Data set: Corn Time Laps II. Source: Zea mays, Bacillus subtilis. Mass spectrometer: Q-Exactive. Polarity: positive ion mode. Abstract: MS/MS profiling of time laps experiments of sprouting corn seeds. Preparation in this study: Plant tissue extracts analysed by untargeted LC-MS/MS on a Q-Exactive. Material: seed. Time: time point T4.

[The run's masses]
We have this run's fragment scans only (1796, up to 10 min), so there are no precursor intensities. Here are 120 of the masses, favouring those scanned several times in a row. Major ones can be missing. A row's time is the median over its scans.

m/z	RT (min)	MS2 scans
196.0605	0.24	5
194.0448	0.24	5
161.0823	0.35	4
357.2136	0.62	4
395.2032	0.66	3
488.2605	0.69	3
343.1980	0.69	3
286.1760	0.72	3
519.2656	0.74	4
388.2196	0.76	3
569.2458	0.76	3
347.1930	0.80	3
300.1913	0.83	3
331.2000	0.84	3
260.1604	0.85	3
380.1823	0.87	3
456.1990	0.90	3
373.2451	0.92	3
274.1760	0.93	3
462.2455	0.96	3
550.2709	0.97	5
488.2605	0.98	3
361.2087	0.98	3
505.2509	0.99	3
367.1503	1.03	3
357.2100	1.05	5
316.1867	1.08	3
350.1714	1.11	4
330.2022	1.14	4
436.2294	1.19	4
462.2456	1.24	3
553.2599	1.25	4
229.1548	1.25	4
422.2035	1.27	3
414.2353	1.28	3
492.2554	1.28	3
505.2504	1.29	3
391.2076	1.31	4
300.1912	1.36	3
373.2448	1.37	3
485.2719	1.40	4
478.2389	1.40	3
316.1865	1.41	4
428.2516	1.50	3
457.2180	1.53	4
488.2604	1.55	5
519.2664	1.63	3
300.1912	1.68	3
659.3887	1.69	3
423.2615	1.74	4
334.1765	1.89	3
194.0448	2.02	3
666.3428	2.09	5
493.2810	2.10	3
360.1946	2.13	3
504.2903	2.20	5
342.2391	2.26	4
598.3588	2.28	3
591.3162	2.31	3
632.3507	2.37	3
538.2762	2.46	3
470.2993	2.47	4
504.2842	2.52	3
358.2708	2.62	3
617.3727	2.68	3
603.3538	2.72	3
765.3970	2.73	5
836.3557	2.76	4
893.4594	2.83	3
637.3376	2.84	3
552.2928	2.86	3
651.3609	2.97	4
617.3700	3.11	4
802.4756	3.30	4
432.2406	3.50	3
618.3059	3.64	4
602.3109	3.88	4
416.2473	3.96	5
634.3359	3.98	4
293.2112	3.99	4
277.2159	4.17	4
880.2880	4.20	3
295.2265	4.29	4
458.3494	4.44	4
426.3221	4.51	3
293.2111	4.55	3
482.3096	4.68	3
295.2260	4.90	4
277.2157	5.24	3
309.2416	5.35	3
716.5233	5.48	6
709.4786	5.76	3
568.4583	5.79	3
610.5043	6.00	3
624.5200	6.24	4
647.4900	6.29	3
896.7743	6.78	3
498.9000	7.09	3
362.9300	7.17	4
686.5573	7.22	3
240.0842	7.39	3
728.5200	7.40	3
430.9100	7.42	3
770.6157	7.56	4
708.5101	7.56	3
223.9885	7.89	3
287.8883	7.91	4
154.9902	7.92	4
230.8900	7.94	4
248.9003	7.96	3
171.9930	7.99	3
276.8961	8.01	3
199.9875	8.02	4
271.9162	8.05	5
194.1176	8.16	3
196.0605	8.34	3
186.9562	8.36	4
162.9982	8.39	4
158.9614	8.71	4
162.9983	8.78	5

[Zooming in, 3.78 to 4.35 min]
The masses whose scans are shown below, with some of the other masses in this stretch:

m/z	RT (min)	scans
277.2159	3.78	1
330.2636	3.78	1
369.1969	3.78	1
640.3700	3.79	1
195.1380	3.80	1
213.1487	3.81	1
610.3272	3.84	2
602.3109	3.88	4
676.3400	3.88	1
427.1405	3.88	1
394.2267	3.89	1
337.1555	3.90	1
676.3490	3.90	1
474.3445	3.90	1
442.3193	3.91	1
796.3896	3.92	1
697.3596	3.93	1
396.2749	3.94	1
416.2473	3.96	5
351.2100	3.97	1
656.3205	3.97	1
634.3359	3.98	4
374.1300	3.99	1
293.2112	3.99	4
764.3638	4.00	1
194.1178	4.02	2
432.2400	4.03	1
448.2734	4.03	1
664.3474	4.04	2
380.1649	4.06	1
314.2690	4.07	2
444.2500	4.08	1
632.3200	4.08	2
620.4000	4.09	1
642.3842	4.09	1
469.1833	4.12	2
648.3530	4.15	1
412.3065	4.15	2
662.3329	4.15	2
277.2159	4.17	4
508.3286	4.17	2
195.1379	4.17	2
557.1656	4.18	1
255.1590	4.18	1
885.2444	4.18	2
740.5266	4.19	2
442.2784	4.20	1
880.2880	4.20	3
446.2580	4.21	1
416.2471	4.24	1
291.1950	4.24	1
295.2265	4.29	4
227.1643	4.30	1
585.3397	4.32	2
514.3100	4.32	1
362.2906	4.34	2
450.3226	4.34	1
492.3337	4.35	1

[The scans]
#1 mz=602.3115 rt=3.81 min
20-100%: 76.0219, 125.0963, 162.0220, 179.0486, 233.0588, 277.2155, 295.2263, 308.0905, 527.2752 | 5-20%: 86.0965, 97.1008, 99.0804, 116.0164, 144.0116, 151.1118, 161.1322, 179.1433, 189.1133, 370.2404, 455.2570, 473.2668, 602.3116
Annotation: C28H48N3O9S+; most likely C28H47N3O9S as [M+H]+. No structure assigned. Likely class: Carboxylic acids and derivatives.
Fragment ions: 76.0219 C2H6NS+; 86.0965 C5H12N+; 97.1008 C7H13+; 99.0804 C6H11O+; 116.0164 C4H6NOS+; 125.0963 C8H13O+; 144.0116 C5H6NO2S+; 151.1118 C10H15O+; 161.1322 C12H17+; 162.0220 C5H8NO3S+; 179.1433 C12H19O+; 189.1133 C9H17O4+; 277.2155 C18H29O2+; 295.2263 C18H31O3+; 370.2404 C20H36NO3S+; 455.2570 C23H39N2O5S+; 473.2668 C23H41N2O6S+; 602.3116 precursor
Candidates for C28H47N3O9S [M+H]+, with the chance of each: CCCCCC(=O)CC(C=CCCCCCCCC(=O)O)SCC(NC(=O)CCC(N)C(=O)O)C(=O)NCC(=O)O (in silico) 0.06; CCCCCC=CC(CC(=O)CCCCCCCC(=O)O)SCC(NC(=O)CCC(N)C(=O)O)C(=O)NCC(=O)O (in silico) 0.06; none of these 0.88

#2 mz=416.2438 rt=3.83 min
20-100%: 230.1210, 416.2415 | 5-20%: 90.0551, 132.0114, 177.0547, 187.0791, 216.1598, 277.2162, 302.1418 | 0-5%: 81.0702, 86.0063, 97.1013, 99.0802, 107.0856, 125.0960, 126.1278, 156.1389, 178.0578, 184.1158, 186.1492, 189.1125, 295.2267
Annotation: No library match. No formula scored well. Small ions: 156.1389 C9H18NO+, 90.0551 C3H8NO2+, 81.0702 C6H9+.

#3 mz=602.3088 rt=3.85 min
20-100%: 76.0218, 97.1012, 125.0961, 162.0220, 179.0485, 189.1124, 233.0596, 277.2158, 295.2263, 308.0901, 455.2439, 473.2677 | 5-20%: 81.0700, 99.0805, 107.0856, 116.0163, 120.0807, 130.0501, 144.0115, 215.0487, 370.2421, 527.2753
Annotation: C28H48N3O9S+; most likely C28H47N3O9S as [M+H]+. No structure assigned. Likely class: Carboxylic acids and derivatives.
Fragment ions: 76.0218 C2H6NS+; 81.0700 C6H9+; 97.1012 C7H13+; 99.0805 C6H11O+; 107.0856 C8H11+; 116.0163 C4H6NOS+; 120.0807 C8H10N+; 125.0961 C8H13O+; 130.0501 C5H8NO3+; 144.0115 C5H6NO2S+; 162.0220 C5H8NO3S+; 189.1124 C9H17O4+; 277.2158 C18H29O2+; 295.2263 C18H31O3+; 308.0901 C10H18N3O6S+; 473.2677 C23H41N2O6S+
Candidates for C28H47N3O9S [M+H]+, with the chance of each: CCCCCC(=O)CC(C=CCCCCCCCC(=O)O)SCC(NC(=O)CCC(N)C(=O)O)C(=O)NCC(=O)O (in silico) 0.06; CCCCCC=CC(CC(=O)CCCCCCCC(=O)O)SCC(NC(=O)CCC(N)C(=O)O)C(=O)NCC(=O)O (in silico) 0.06; none of these 0.88

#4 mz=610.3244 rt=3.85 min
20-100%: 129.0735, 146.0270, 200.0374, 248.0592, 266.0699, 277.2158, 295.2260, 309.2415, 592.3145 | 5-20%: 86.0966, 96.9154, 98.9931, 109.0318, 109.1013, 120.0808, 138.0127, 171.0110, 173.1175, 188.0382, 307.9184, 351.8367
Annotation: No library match. Tentative formulas, best first: C28H52NO11S+, score 0.76. Top candidate: [M+H]+ of C28H51NO11S. Under C28H52NO11S+: fragment formulas: 592.3145 C28H50NO10S+, 309.2415 C19H33O3+, 295.2260 C18H31O3+, 277.2158 C18H29O2+, 266.0699 C9H16NO6S+, 248.0592 C9H14NO5S+, 200.0374 C8H10NO3S+, 188.0382 C7H10NO3S+, 173.1175 C9H17O3+, 171.0110 C7H7O3S+, 146.0270 C5H8NO2S+, 129.0735 C7H13S+, 120.0808 C8H10N+, 109.1013 C8H13+, 109.0318 C3H9O2S+, 86.0966 C5H12N+. Losses from the precursor: H2O to 592.3145.

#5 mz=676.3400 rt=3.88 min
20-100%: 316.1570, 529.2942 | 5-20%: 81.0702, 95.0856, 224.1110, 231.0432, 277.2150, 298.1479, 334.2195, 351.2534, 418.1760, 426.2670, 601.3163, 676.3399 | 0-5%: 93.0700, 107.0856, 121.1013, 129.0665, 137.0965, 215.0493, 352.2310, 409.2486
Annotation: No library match. No formula scored well. Small ions: 95.0856 C7H11+, 81.0702 C6H9+.

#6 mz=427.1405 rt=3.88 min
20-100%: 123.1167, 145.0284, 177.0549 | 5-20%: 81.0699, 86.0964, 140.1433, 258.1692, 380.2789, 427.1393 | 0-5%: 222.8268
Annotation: Best ion formula, uncertain: C23H23O8+.
Fragment ions: 81.0699 C6H9+; 123.1167 C9H15+; 145.0284 C9H5O2+; 177.0549 C10H9O3+; 427.1393 precursor
Candidates, with the chance of each: Diferuloyl glycerol, COc1cc(C=CC(=O)OCC(O)COC(=O)C=Cc2ccc(O)c(OC)c2)ccc1O as [M+H-H2O]+ 0.24; COc1cc(C=CC(=O)C(CC(=O)O)=C(O)C=Cc2ccc(O)c(OC)c2)ccc1O as [M+H]+ 0.05; 1,2-diferuloyl-glycerol, COc1cc(C=CC(=O)OCC(CO)OC(=O)C=Cc2ccc(O)c(OC)c2)ccc1O as [M+H-H2O]+ 0.04; none of these 0.67

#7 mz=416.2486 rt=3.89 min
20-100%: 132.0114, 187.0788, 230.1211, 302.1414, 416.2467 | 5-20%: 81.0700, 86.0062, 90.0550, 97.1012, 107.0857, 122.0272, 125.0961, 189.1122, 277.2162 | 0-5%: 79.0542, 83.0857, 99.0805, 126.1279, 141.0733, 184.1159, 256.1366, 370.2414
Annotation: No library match. Tentative formulas, best first: C21H38NO5S+, score 0.32. Small ions: 107.0857 C8H11+, 97.1012 C7H13+, 90.0550 C3H8NO2+, 81.0700 C6H9+.

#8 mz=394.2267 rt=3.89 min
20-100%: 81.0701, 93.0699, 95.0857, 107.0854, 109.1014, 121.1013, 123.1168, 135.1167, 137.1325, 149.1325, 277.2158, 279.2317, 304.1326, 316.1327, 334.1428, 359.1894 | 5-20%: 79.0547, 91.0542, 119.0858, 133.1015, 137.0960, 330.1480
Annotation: C18H36NO6S+; most likely C18H32O6S as [M+NH4]+. No structure assigned.
Fragment ions: 79.0547 C6H7+; 81.0701 C6H9+; 91.0542 C7H7+; 93.0699 C7H9+; 95.0857 C7H11+; 107.0854 C8H11+; 109.1014 C8H13+; 119.0858 C9H11+; 121.1013 C9H13+; 123.1168 C9H15+; 133.1015 C10H13+; 135.1167 C10H15+; 137.0960 C9H13O+; 137.1325 C10H17+; 149.1325 C11H17+; 316.1327 C15H24O5S+•; 330.1480 C16H26O5S+•; 359.1894 C18H31O5S+ loss of H2O + NH3

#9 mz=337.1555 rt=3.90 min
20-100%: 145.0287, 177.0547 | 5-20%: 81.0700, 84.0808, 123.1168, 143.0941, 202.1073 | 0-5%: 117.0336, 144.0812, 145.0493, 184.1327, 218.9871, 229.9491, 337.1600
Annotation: [M+H]+ of C20H20N2O3, probably COc1cc(C=CC(=O)NCCc2c[nH]c3ccccc23)ccc1O.
Fragment ions: 81.0700 C6H9+; 84.0808 C5H10N+; 123.1168 C9H15+; 145.0287 C9H5O2+; 177.0547 C10H9O3+ feruloyl acylium
Candidates for C20H20N2O3 [M+H]+, with the chance of each: COc1cc(C=CC(=O)NCCc2c[nH]c3ccccc23)ccc1O 0.73; none of these 0.27

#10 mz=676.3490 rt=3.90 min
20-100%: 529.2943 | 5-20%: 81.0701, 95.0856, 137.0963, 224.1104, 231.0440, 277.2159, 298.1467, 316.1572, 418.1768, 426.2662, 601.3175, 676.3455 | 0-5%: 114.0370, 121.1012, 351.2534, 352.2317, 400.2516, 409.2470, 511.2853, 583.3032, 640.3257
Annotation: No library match. No formula scored well. Losses from the precursor: C2H5NO2 to 601.3175. Small ions: 137.0963 C9H13O+, 95.0856 C7H11+, 81.0701 C6H9+.

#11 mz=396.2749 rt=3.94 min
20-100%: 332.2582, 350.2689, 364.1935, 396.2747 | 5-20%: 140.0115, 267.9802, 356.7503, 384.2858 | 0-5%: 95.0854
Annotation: Best ion formula, uncertain: C22H38NO5+. Possibly formed in the source.
Fragment ions: 95.0854 C7H11+; 332.2582 C21H34NO2+ loss of CH2O2 + H2O; 350.2689 C21H36NO3+ loss of CH2O2; 396.2747 precursor

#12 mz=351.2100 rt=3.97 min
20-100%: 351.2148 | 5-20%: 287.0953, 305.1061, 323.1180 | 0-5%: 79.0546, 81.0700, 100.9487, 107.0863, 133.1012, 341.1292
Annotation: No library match. No formula scored well. Small ions: 133.1012 C10H13+, 107.0863 C8H11+, 81.0700 C6H9+, 79.0546 C6H7+.

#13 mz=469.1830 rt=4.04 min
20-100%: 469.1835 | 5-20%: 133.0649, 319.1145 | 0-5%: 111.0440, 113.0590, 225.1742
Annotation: Ion formula C24H30NaO8+; adduct and structure open.
Fragment ions: 111.0440 C6H7O2+; 113.0590 C6H9O2+; 133.0649 C9H9O+; 319.1145 C15H20NaO6+; 469.1835 precursor
Candidates for C24H30O8 [M+Na]+, with the chance of each: Ajugareptansone B, CC(=O)OCC12C(OC(C)=O)CC(C)C(C)(CCC3=CC(=O)OC3)C1C(=O)C=CC21CO1 0.14; none of these 0.86

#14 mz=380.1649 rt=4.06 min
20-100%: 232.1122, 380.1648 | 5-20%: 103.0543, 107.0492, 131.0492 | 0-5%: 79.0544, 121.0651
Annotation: C26H22NO2+; most likely C26H22NO2 as [M]+. No structure assigned.
Fragment ions: 79.0544 C6H7+; 103.0543 C8H7+; 107.0492 C7H7O+; 131.0492 C9H7O+; 232.1122 C17H14N+; 380.1648 precursor
Candidates for C26H22NO2 [M]+, with the chance of each: O=C(O)C(Cc1ccccc1)[n+]1cc(-c2ccccc2)cc(-c2ccccc2)c1 (in silico) 0.07; O=C(O)C(Cc1ccccc1)[n+]1c(-c2ccccc2)cccc1-c1ccccc1 (in silico) 0.05; none of these 0.88

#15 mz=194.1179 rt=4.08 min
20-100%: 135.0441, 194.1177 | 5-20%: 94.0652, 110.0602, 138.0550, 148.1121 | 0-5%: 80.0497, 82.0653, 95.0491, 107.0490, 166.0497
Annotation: Ion formula C11H16NO2+; adduct and structure open. Possibly formed in the source.
Fragment ions: 82.0653 C5H8N+; 94.0652 C6H8N+; 107.0490 C7H7O+ loss of C4H9NO; 110.0602 C6H8NO+ loss of C5H8O; 135.0441 C8H7O2+ loss of C3H9N; 138.0550 C7H8NO2+ loss of C4H8; 148.1121 C10H14N+ loss of CH2O2; 194.1177 precursor

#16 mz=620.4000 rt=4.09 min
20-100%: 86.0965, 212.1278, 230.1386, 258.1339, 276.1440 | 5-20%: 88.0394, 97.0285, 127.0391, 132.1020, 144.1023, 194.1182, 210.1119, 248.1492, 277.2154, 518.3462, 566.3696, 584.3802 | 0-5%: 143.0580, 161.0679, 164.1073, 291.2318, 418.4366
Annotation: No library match. Tentative formulas, best first: C31H58NO11+, score 0.50. Losses from the precursor: 3 H2O to 566.3696. Small ions: 144.1023 C7H14NO2+, 97.0285 C5H5O2+, 88.0394 C3H6NO2+, 86.0965 C5H12N+. Possible markers: 86.0965 (leucine or isoleucine immonium).

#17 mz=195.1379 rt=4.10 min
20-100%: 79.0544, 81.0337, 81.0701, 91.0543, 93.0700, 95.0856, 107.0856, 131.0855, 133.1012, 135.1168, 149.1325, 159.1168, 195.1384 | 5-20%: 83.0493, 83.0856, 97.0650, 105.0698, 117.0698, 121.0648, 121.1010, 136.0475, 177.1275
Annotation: Ion formula C12H19O2+; adduct and structure open.
Fragment ions: 79.0544 C6H7+; 81.0337 C5H5O+; 81.0701 C6H9+; 83.0493 C5H7O+; 83.0856 C6H11+; 91.0543 C7H7+; 93.0700 C7H9+; 95.0856 C7H11+; 97.0650 C6H9O+ loss of C6H10O; 105.0698 C8H9+ loss of C4H10O2; 107.0856 C8H11+ loss of C4H8O2; 117.0698 C9H9+; 121.0648 C8H9O+ loss of C4H10O; 121.1010 C9H13+ loss of C3H6O2; 131.0855 C10H11+; 133.1012 C10H13+ loss of C2H6O2; 135.1168 C10H15+ loss of C2H4O2; 149.1325 C11H17+ loss of CH2O2; 159.1168 C12H15+ loss of 2 H2O; 177.1275 C12H17O+ loss of H2O; 195.1384 precursor

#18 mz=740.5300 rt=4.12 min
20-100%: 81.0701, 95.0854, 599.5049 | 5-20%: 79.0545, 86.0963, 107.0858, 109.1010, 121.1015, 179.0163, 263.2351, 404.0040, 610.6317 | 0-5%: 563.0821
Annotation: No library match. Tentative formulas, best first: C41H74NO10+, score 0.75. Top candidate: [M+H]+ of C41H73NO10. Under C41H74NO10+: fragments: 599.5049 C39H67O4+, 121.1015 C9H13+, 109.1010 C8H13+, 107.0858 C8H11+, 95.0854 C7H11+, 86.0963 C5H12N+, 81.0701 C6H9+, 79.0545 C6H7+.

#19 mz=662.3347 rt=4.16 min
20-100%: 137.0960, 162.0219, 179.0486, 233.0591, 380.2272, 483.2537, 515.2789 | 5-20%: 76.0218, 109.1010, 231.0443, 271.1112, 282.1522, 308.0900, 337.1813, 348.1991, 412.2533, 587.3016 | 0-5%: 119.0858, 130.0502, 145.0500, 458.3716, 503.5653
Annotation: Best ion formula, uncertain: C30H52N3O11S+.
Fragment ions: 76.0218 C2H6NS+; 109.1010 C8H13+; 119.0858 C9H11+; 130.0502 C5H8NO3+; 137.0960 C9H13O+; 145.0500 C6H9O4+; 162.0219 C5H8NO3S+; 282.1522 C15H24NO2S+; 308.0900 C10H18N3O6S+; 337.1813 C22H25O3+; 348.1991 C20H30NO2S+; 515.2789 C25H43N2O7S+; 587.3016 C28H47N2O9S+ loss of C2H5NO2

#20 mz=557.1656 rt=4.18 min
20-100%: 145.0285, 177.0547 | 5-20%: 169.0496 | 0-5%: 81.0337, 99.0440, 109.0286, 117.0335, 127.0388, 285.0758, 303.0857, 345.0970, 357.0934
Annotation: Ion formula C28H29O12+; adduct and structure open. Likely class: Cinnamic acids and derivatives.
Fragment ions: 145.0285 C9H5O2+; 169.0496 C8H9O4+; 177.0547 C10H9O3+

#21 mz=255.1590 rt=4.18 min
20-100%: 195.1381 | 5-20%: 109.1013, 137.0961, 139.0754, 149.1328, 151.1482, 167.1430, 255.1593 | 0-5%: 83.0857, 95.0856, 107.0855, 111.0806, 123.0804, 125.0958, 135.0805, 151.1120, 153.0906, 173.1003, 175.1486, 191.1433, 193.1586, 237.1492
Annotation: Ion formula C14H23O4+; adduct and structure open.
Fragment ions: 109.1013 C8H13+; 137.0961 C9H13O+; 139.0754 C8H11O2+; 149.1328 C11H17+; 151.1482 C11H19+; 167.1430 C11H19O+ loss of C3H4O3; 191.1433 C13H19O+ loss of CH2O2 + H2O; 195.1381 C12H19O2+ loss of C2H4O2; 255.1593 precursor

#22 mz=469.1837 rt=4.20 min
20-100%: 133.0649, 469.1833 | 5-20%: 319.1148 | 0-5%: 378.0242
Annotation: Best ion formula, uncertain: C24H30NaO8+.
Fragment ions: 133.0649 C9H9O+; 319.1148 C15H20NaO6+; 469.1833 precursor

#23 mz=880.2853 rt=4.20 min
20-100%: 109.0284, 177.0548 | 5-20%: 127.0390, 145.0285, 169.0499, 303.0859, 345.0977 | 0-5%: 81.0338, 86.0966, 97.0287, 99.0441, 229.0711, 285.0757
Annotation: [M+NH4]+ of C40H46O21; a weak lead is COc1cc(C=CC(=O)OCC2OC(COC(C)=O)(OC3OC(COC(C)=O)C(O)C(OC(C)=O)C3OC(C)=O)C(OC(=O)C=Cc3ccc(O)c(OC)c3)C2O)ccc1O or something close to it.
Fragment ions: 81.0338 C5H5O+; 109.0284 C6H5O2+; 127.0390 C6H7O3+; 145.0285 C9H5O2+; 169.0499 C8H9O4+; 177.0548 C10H9O3+; 303.0859 C16H15O6+; 345.0977 C18H17O7+

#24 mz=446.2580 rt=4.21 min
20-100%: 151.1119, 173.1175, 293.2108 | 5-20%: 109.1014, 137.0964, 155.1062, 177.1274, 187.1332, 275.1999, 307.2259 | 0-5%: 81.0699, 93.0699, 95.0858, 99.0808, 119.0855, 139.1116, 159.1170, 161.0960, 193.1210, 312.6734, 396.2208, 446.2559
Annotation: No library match. Tentative formulas, best first: C22H40NO6S+, score 0.34. Small ions: 173.1175 C9H17O3+, 151.1119 C10H15O+, 137.0964 C9H13O+, 109.1014 C8H13+.

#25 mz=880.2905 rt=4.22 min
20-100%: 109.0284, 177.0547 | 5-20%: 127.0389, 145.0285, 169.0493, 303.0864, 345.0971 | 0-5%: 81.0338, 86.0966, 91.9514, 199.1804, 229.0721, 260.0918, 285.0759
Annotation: [M+NH4]+ of C40H46O21; a weak lead is COc1cc(C=CC(=O)OCC2OC(COC(C)=O)(OC3OC(COC(C)=O)C(O)C(OC(C)=O)C3OC(C)=O)C(OC(=O)C=Cc3ccc(O)c(OC)c3)C2O)ccc1O or something close to it.
Fragment ions: 109.0284 C6H5O2+; 127.0389 C6H7O3+; 145.0285 C9H5O2+; 169.0493 C8H9O4+; 177.0547 C10H9O3+; 303.0864 C16H15O6+; 345.0971 C18H17O7+

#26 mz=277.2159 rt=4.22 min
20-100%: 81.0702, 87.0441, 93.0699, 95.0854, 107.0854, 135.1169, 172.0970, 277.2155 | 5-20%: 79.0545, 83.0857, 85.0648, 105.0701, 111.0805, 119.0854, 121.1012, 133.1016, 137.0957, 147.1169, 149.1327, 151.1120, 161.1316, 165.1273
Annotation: Ion formula C18H29O2+; adduct and structure open.
Fragment ions: 79.0545 C6H7+; 81.0702 C6H9+; 83.0857 C6H11+; 85.0648 C5H9O+; 87.0441 C4H7O2+; 93.0699 C7H9+; 95.0854 C7H11+; 105.0701 C8H9+; 107.0854 C8H11+; 111.0805 C7H11O+; 119.0854 C9H11+; 121.1012 C9H13+; 133.1016 C10H13+; 135.1169 C10H15+; 137.0957 C9H13O+; 147.1169 C11H15+; 149.1327 C11H17+; 151.1120 C10H15O+; 161.1316 C12H17+; 165.1273 C11H17O+; 277.2155 precursor

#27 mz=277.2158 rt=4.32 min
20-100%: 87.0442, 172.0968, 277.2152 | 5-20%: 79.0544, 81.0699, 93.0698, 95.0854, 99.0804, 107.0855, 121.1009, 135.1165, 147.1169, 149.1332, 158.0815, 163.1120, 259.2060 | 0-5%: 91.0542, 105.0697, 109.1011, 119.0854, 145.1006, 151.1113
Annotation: Ion formula C18H29O2+; adduct and structure open.
Fragment ions: 79.0544 C6H7+; 81.0699 C6H9+; 87.0442 C4H7O2+; 91.0542 C7H7+; 93.0698 C7H9+; 95.0854 C7H11+; 99.0804 C6H11O+; 107.0855 C8H11+; 109.1011 C8H13+; 119.0854 C9H11+; 121.1009 C9H13+; 135.1165 C10H15+; 145.1006 C11H13+; 147.1169 C11H15+; 149.1332 C11H17+; 151.1113 C10H15O+; 163.1120 C11H15O+; 259.2060 C18H27O+ loss of H2O; 277.2152 precursor

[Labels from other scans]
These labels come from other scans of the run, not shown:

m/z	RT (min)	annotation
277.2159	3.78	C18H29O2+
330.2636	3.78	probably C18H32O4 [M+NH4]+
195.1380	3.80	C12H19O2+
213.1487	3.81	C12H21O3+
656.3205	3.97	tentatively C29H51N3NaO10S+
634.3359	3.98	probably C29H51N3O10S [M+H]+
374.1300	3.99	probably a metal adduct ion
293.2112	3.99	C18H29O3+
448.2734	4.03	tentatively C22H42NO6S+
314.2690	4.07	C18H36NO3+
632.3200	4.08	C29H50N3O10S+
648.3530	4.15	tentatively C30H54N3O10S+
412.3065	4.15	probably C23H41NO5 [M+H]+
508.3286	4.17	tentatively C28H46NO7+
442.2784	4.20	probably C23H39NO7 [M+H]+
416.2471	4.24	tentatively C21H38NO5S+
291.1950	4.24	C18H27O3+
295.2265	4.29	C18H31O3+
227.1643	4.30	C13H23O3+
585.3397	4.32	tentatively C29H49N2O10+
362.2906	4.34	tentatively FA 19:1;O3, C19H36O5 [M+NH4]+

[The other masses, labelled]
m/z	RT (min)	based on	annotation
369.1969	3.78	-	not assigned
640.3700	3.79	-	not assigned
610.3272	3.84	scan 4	not assigned
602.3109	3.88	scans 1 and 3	probably C28H47N3O9S [M+H]+
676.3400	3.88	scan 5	not assigned
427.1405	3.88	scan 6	tentatively C23H23O8+
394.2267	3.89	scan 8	probably C18H32O6S [M+NH4]+
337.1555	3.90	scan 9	likely COc1cc(C=CC(=O)NCCc2c[nH]c3ccccc23)ccc1O, C20H20N2O3 [M+H]+
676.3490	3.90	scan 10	not assigned
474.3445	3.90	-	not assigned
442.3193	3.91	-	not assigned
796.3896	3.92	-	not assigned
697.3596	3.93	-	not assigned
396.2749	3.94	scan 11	tentatively C22H38NO5+
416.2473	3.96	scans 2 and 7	not assigned
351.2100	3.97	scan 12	not assigned
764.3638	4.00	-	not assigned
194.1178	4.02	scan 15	C11H16NO2+
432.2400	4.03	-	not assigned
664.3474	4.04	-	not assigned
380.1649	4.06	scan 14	probably C26H22NO2 [M]+
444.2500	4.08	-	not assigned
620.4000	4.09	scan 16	not assigned
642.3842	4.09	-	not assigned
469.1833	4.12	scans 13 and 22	C24H30NaO8+
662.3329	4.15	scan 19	tentatively C30H52N3O11S+
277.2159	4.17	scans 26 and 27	C18H29O2+
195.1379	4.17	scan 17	C12H19O2+
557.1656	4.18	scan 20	C28H29O12+
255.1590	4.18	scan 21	C14H23O4+
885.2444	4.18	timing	probably [M+Na]+ of the molecule that gives 880.2880 (C40H46O21)
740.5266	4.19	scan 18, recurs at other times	not assigned (perhaps background, or a peak's tail)
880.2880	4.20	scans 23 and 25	tentatively COc1cc(C=CC(=O)OCC2OC(COC(C)=O)(OC3OC(COC(C)=O)C(O)C(OC(C)=O)C3OC(C)=O)C(OC(=O)C=Cc3ccc(O)c(OC)c3)C2O)ccc1O or an isomer, C40H46O21 [M+NH4]+
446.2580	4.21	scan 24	not assigned
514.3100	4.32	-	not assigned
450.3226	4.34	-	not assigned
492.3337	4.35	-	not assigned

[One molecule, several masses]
- At 4.20 min, 2 masses probably come from one molecule, tentatively COc1cc(C=CC(=O)OCC2OC(COC(C)=O)(OC3OC(COC(C)=O)C(O)C(OC(C)=O)C3OC(C)=O)C(OC(=O)C=Cc3ccc(O)c(OC)c3)C2O)ccc1O or an isomer (C40H46O21): 880.2880 [M+NH4]+ and 885.2444 [M+Na]+.